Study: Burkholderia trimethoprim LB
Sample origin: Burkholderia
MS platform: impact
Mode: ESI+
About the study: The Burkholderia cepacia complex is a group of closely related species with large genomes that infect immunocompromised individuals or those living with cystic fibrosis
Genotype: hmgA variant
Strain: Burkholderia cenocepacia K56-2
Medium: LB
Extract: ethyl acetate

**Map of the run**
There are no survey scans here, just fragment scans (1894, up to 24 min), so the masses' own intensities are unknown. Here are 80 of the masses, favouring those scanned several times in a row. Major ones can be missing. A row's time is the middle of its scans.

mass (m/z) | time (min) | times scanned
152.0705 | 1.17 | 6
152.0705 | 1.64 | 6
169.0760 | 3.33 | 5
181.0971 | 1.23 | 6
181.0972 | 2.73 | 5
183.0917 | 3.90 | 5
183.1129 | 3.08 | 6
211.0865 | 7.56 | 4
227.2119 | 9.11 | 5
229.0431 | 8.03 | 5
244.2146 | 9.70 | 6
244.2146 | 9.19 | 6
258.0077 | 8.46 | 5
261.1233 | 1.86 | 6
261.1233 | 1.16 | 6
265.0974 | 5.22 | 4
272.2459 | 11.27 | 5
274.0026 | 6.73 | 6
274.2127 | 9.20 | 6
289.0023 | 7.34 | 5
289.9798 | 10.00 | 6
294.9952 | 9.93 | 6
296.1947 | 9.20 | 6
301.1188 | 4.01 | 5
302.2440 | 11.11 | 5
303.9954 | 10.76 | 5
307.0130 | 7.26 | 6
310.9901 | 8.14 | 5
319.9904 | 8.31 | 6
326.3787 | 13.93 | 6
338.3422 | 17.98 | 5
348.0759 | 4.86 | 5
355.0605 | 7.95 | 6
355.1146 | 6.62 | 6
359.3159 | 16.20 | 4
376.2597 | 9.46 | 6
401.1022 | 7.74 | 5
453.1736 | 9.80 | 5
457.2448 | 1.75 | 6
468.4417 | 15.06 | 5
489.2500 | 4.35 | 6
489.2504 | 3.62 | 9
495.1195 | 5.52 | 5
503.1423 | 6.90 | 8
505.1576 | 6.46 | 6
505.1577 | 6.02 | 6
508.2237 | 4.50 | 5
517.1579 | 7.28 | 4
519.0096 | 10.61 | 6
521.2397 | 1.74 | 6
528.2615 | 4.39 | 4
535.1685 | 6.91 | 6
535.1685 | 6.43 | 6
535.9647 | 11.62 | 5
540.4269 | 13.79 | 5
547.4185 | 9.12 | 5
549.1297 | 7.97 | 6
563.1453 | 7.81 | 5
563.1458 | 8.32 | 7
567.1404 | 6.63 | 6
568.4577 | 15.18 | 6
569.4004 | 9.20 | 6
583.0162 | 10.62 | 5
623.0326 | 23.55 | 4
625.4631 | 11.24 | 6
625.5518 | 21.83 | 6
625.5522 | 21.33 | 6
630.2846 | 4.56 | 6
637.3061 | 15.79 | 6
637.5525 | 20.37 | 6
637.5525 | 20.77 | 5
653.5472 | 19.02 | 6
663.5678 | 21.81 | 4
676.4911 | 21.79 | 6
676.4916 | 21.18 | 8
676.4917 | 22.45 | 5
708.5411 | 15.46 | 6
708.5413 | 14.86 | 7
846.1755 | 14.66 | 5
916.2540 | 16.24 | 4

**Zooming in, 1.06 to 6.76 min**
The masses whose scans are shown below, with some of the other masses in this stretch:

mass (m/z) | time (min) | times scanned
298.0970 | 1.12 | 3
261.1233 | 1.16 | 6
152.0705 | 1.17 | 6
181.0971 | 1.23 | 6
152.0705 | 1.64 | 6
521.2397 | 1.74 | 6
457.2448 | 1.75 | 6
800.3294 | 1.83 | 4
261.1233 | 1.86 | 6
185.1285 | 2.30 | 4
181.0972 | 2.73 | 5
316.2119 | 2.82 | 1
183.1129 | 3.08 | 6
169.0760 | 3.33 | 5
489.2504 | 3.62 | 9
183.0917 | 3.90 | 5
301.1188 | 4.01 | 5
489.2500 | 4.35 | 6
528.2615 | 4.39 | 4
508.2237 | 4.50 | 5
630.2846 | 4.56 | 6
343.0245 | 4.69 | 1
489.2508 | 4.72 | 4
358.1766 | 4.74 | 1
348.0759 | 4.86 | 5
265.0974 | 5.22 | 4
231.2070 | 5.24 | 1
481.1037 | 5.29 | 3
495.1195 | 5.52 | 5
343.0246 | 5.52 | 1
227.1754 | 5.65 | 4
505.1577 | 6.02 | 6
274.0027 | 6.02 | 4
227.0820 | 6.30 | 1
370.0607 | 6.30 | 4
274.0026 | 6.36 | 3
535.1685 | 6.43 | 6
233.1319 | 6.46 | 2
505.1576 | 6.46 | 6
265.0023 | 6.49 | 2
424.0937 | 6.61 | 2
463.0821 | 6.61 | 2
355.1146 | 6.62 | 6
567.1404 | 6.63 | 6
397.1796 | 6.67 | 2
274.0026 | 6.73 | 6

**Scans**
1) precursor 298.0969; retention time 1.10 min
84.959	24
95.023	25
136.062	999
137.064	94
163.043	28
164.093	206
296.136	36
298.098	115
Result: C11H15N5O3S, seen as [M+H]+; assigned to 5'-methylthioadenosine, CSCC1OC(n2cnc3c(N)ncnc32)C(O)C1O. Confidence 0.91. Class: 5'-deoxyribonucleosides.
Annotated peaks:
  298.098 precursor
  164.093 C7H10N5+
  136.062 C5H6N5+ protonated adenine
Ranked candidates for C11H15N5O3S [M+H]+:
  5'-methylthioadenosine, CSCC1OC(n2cnc3c(N)ncnc32)C(O)C1O, p=0.91
  none of these, p=0.09

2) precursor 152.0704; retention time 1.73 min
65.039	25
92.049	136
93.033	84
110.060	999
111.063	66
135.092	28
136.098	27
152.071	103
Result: Level 2: Acetaminophen | C8H9NO2 | [M+H]+ | CC(=O)Nc1ccc(O)cc1 The isomer 3-Acetamidophenol (CC(=O)Nc1cccc(O)c1) fits about as well.
Annotated peaks:
  152.071 precursor
  110.060 C6H8NO+ loss of C2H2O
  93.033 C6H5O+ loss of C2H5NO
  92.049 C6H6N+ loss of C2H4O2
  65.039 C5H5+ loss of C3H5NO2

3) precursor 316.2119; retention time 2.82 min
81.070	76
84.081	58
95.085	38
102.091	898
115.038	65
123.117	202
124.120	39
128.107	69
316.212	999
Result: C16H30NO5+; most likely C16H29NO5 as [M+H]+. No structure assigned. Confidence 0.91.
Annotated peaks:
  316.212 precursor
  128.107 C7H14NO+
  123.117 C9H15+
  115.038 C5H7O3+
  102.091 C5H12NO+
  95.085 C7H11+
  84.081 C5H10N+
  81.070 C6H9+
Ranked candidates for C16H29NO5 [M+H]+:
  COC(=O)CCC(=O)OCCN1C(C)(C)CC(O)CC1(C)C, p=0.11
  CC1(C)CC(OC(=O)CCCC(=O)O)CC(C)(C)N1CCO (in silico), p=0.03
  COC(=O)CCC(=O)OC1CC(C)(C)N(CCO)C(C)(C)C1 (in silico), p=0.03
  none of these, p=0.83

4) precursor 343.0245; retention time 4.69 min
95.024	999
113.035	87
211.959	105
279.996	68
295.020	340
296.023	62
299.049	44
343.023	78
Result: Losses from the precursor: CH4S to 295.020. Fragments with one fitting formula: 113.035 C4H5N2O2+, 95.024 C4H3N2O+.

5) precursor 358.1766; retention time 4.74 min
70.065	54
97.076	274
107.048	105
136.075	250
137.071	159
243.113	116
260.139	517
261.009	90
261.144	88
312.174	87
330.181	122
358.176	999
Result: C19H24N3O4+; most likely C19H23N3O4 as [M+H]+. No structure assigned. Confidence 0.97.
Annotated peaks:
  358.176 precursor
  330.181 C18H24N3O3+ loss of CO
  260.139 C14H18N3O2+ loss of C5H6O2
  243.113 C14H15N2O2+
  137.071 C7H9N2O+
  136.075 C8H10NO+
  107.048 C7H7O+
  97.076 C5H9N2+
  70.065 C4H8N+

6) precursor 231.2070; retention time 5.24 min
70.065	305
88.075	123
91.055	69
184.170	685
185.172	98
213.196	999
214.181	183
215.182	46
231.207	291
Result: C12H27N2O2+; most likely C12H26N2O2 as [M+H]+. No structure assigned. Confidence 0.91.
Annotated peaks:
  231.207 precursor
  214.181 C12H24NO2+ loss of NH3
  213.196 C12H25N2O+ loss of H2O
  184.170 C11H22NO+ loss of CH5NO
  91.055 C7H7+
  88.075 C4H10NO+
  70.065 C4H8N+

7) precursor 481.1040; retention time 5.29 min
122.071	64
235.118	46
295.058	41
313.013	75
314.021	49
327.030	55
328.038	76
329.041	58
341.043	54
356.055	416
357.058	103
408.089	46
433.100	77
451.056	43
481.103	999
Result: Losses from the precursor: CH4S to 433.100. Fragments with one fitting formula: 122.071 C6H8N3+.

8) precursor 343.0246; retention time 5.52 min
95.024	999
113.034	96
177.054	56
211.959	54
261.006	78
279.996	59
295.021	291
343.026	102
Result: Losses from the precursor: CH4S to 295.021. Fragments with one fitting formula: 113.034 C4H5N2O2+, 95.024 C4H3N2O+.

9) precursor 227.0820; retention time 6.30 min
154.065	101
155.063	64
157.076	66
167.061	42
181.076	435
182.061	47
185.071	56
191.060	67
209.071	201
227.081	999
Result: C13H11N2O2+; most likely C13H10N2O2 as [M+H]+. No structure assigned. Confidence 0.99.
Annotated peaks:
  227.081 precursor
  209.071 C13H9N2O+ loss of H2O
  191.060 C13H7N2+ loss of 2 H2O
  185.071 C11H9N2O+ loss of C2H2O
  182.061 C12H8NO+ loss of CH3NO
  181.076 C12H9N2+ loss of CH2O2
  167.061 C11H7N2+ loss of C2H4O2
  157.076 C10H9N2+ loss of C3H2O2
  154.065 C11H8N+ loss of C2H3NO2
Ranked candidates for C13H10N2O2 [M+H]+:
  Sphecoline G, CC(=O)c1nc(O)cc2c1[nH]c1ccccc12, p=0.46
  4-methyl-1,10-dihydro-1,10-phenanthroline-2,9-dione, Cc1cc(=O)[nH]c2c1ccc1ccc(=O)[nH]c12, p=0.07
  C=C(O)c1c[nH]c2c(=O)[nH]c3ccccc3c12, p=0.03
  CC(=O)c1cc(=O)[nH]c2[nH]c3ccccc3c12 (in silico), p=0.03
  none of these, p=0.41

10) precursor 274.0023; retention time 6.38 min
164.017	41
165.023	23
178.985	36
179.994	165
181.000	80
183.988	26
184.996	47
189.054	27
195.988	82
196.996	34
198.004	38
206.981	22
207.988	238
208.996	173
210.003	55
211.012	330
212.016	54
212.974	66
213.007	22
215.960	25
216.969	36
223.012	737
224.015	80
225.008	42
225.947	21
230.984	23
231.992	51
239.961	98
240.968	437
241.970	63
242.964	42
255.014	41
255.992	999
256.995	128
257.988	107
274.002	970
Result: C10H12NO2S3+; most likely C10H11NO2S3 as [M+H]+. No structure assigned. Confidence 0.92.
Annotated peaks:
  274.002 precursor
  255.992 C10H10NOS3+ loss of H2O
  240.968 C9H7NOS3+•
  239.961 C9H6NOS3+
  231.992 C8H10NOS3+ loss of C2H2O
  223.012 C10H9NOS2+•
  211.012 C9H9NOS2+•
  210.003 C9H8NOS2+ loss of CH4OS
  208.996 C9H7NOS2+•
  207.988 C9H6NOS2+
  195.988 C8H6NOS2+ loss of C2H6OS
  179.994 C8H6NS2+ loss of C2H6O2S
  164.017 C8H6NOS+

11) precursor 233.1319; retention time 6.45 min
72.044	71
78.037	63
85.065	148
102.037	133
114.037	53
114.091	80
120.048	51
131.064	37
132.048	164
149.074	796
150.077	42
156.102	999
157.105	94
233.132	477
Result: C10H21N2O2S+; most likely C10H20N2O2S as [M+H]+. No structure assigned. Confidence 0.95.
Annotated peaks:
  233.132 precursor
  156.102 C8H14NO2+ loss of C2H7NS
  149.074 C5H13N2OS+ loss of C5H8O
  132.048 C5H10NOS+
  120.048 C4H10NOS+
  114.091 C6H12NO+
  114.037 C5H8NS+
  102.037 C4H8NS+
  85.065 C5H9O+
  78.037 C2H8NS+
  72.044 C3H6NO+
Ranked candidates for C10H20N2O2S [M+H]+:
  CCC(C)C(=O)NCCC(=O)NCCS (in silico), p=0.15
  none of these, p=0.85

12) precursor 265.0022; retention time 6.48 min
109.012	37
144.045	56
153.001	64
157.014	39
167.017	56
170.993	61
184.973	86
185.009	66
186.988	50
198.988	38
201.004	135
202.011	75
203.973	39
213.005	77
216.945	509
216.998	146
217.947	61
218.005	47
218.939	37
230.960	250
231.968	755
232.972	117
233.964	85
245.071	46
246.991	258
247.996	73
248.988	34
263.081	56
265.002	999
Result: C9H13O3S3+; most likely C9H12O3S3 as [M+H]+. No structure assigned. Confidence 1.00. Class: Phenols.
Annotated peaks:
  265.002 precursor
  246.991 C9H11O2S3+ loss of H2O
  231.968 C8H8O2S3+•
  230.960 C8H7O2S3+
  216.998 C8H9O3S2+ loss of CH4S
  216.945 C7H5O2S3+
  213.005 C9H9O2S2+
  201.004 C8H9O2S2+ loss of CH4OS
  198.988 C8H7O2S2+
  186.988 C7H7O2S2+ loss of C2H6OS
  185.009 C8H9OS2+ loss of CH4O2S
  184.973 C7H5O2S2+
  170.993 C7H7OS2+ loss of C2H6O2S
  167.017 C8H7O2S+
  157.014 C7H9S2+
  153.001 C7H5O2S+

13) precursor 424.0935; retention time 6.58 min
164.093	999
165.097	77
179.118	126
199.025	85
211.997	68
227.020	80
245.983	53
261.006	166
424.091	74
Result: Fragments with one fitting formula: 164.093 C7H10N5+. Candidate ion formulas, none certain: C17H20ClN5O4P+, score 0.22.

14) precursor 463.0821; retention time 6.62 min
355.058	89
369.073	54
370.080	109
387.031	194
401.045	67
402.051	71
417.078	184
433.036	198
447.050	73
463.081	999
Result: Formula only (level 4): C21H12ClFN8O2, [M+H]+.
Annotated peaks:
  463.081 precursor
  447.050 C20H9ClFN8O2+ loss of CH4
  417.078 C20H11ClFN8+ loss of CH2O2
  402.051 C19H9ClN7O2+ loss of C2H4FN
  355.058 C15H10ClN7O2+•

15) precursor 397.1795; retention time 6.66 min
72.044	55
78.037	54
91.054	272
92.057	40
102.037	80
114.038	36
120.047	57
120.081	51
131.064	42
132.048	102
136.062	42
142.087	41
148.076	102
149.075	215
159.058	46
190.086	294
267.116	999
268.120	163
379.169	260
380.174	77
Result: C19H29N2O5S+; most likely C19H28N2O5S as [M+H]+. No structure assigned. Confidence 0.97.
Annotated peaks:
  379.169 C19H27N2O4S+ loss of H2O
  267.116 C13H19N2O2S+
  190.086 C11H12NO2+
  159.058 C6H11N2OS+
  149.075 C5H13N2OS+
  148.076 C9H10NO+
  142.087 C7H12NO2+
  132.048 C5H10NOS+
  131.064 C5H11N2S+
  120.081 C8H10N+
  120.047 C4H10NOS+
  102.037 C4H8NS+
  91.054 C7H7+
  78.037 C2H8NS+
  72.044 C3H6NO+
Ranked candidates for C19H28N2O5S [M+H]+:
  CC(C)(CO)C(O)C(=O)NCCC(=O)NCCSC(=O)Cc1ccccc1 (in silico), p=0.21
  none of these, p=0.79

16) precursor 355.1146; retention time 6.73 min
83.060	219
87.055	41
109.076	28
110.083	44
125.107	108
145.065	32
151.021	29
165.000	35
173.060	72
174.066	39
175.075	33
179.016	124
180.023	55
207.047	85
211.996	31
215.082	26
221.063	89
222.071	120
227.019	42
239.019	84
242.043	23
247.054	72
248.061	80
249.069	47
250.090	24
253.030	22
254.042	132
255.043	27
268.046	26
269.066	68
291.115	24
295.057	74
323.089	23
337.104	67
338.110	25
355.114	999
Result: Probably not a sample metabolite as such: calcium adduct ion, CaC18H23N2OS+. Confidence 0.67.

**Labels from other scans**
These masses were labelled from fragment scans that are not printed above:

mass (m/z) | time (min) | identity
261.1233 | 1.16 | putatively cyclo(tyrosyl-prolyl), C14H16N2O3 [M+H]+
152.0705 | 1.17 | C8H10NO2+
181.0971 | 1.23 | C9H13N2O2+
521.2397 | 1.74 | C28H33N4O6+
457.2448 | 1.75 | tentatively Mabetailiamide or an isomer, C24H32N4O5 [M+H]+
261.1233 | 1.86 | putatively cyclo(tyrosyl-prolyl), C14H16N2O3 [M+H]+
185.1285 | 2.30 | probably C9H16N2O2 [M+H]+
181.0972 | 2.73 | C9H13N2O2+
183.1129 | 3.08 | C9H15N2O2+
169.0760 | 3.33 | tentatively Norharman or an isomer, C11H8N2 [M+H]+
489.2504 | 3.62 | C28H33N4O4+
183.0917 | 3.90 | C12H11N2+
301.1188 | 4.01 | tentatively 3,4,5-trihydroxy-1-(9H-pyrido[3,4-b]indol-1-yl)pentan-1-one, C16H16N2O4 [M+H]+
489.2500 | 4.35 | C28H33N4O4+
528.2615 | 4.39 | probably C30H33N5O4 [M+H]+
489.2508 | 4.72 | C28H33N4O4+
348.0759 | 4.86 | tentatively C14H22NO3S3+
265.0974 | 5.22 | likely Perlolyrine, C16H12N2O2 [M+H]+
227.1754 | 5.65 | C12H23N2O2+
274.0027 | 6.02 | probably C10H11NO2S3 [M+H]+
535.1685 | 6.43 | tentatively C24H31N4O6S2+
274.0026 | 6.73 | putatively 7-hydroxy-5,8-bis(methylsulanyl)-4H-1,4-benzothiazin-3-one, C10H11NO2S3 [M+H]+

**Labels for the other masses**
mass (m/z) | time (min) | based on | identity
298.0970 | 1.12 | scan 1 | 5'-methylthioadenosine, C11H15N5O3S [M+H]+
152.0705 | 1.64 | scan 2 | putatively Acetaminophen or an isomer, C8H9NO2 [M+H]+
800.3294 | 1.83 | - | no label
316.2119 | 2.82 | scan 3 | probably C16H29NO5 [M+H]+
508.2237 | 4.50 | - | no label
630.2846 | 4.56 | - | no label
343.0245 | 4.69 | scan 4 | no label
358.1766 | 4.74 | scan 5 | probably C19H23N3O4 [M+H]+
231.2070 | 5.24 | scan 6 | probably C12H26N2O2 [M+H]+
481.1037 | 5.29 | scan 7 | no label
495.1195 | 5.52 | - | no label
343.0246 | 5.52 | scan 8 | no label
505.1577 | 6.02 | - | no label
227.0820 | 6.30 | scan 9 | probably C13H10N2O2 [M+H]+
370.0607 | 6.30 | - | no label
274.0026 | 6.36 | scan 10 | probably C10H11NO2S3 [M+H]+
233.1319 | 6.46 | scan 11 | probably C10H20N2O2S [M+H]+
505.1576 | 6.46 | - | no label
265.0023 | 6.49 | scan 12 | probably C9H12O3S3 [M+H]+
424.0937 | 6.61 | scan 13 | no label
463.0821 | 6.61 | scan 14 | probably C21H12ClFN8O2 [M+H]+
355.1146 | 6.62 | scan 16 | probably a calcium adduct ion
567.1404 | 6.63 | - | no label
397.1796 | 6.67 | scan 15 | probably C19H28N2O5S [M+H]+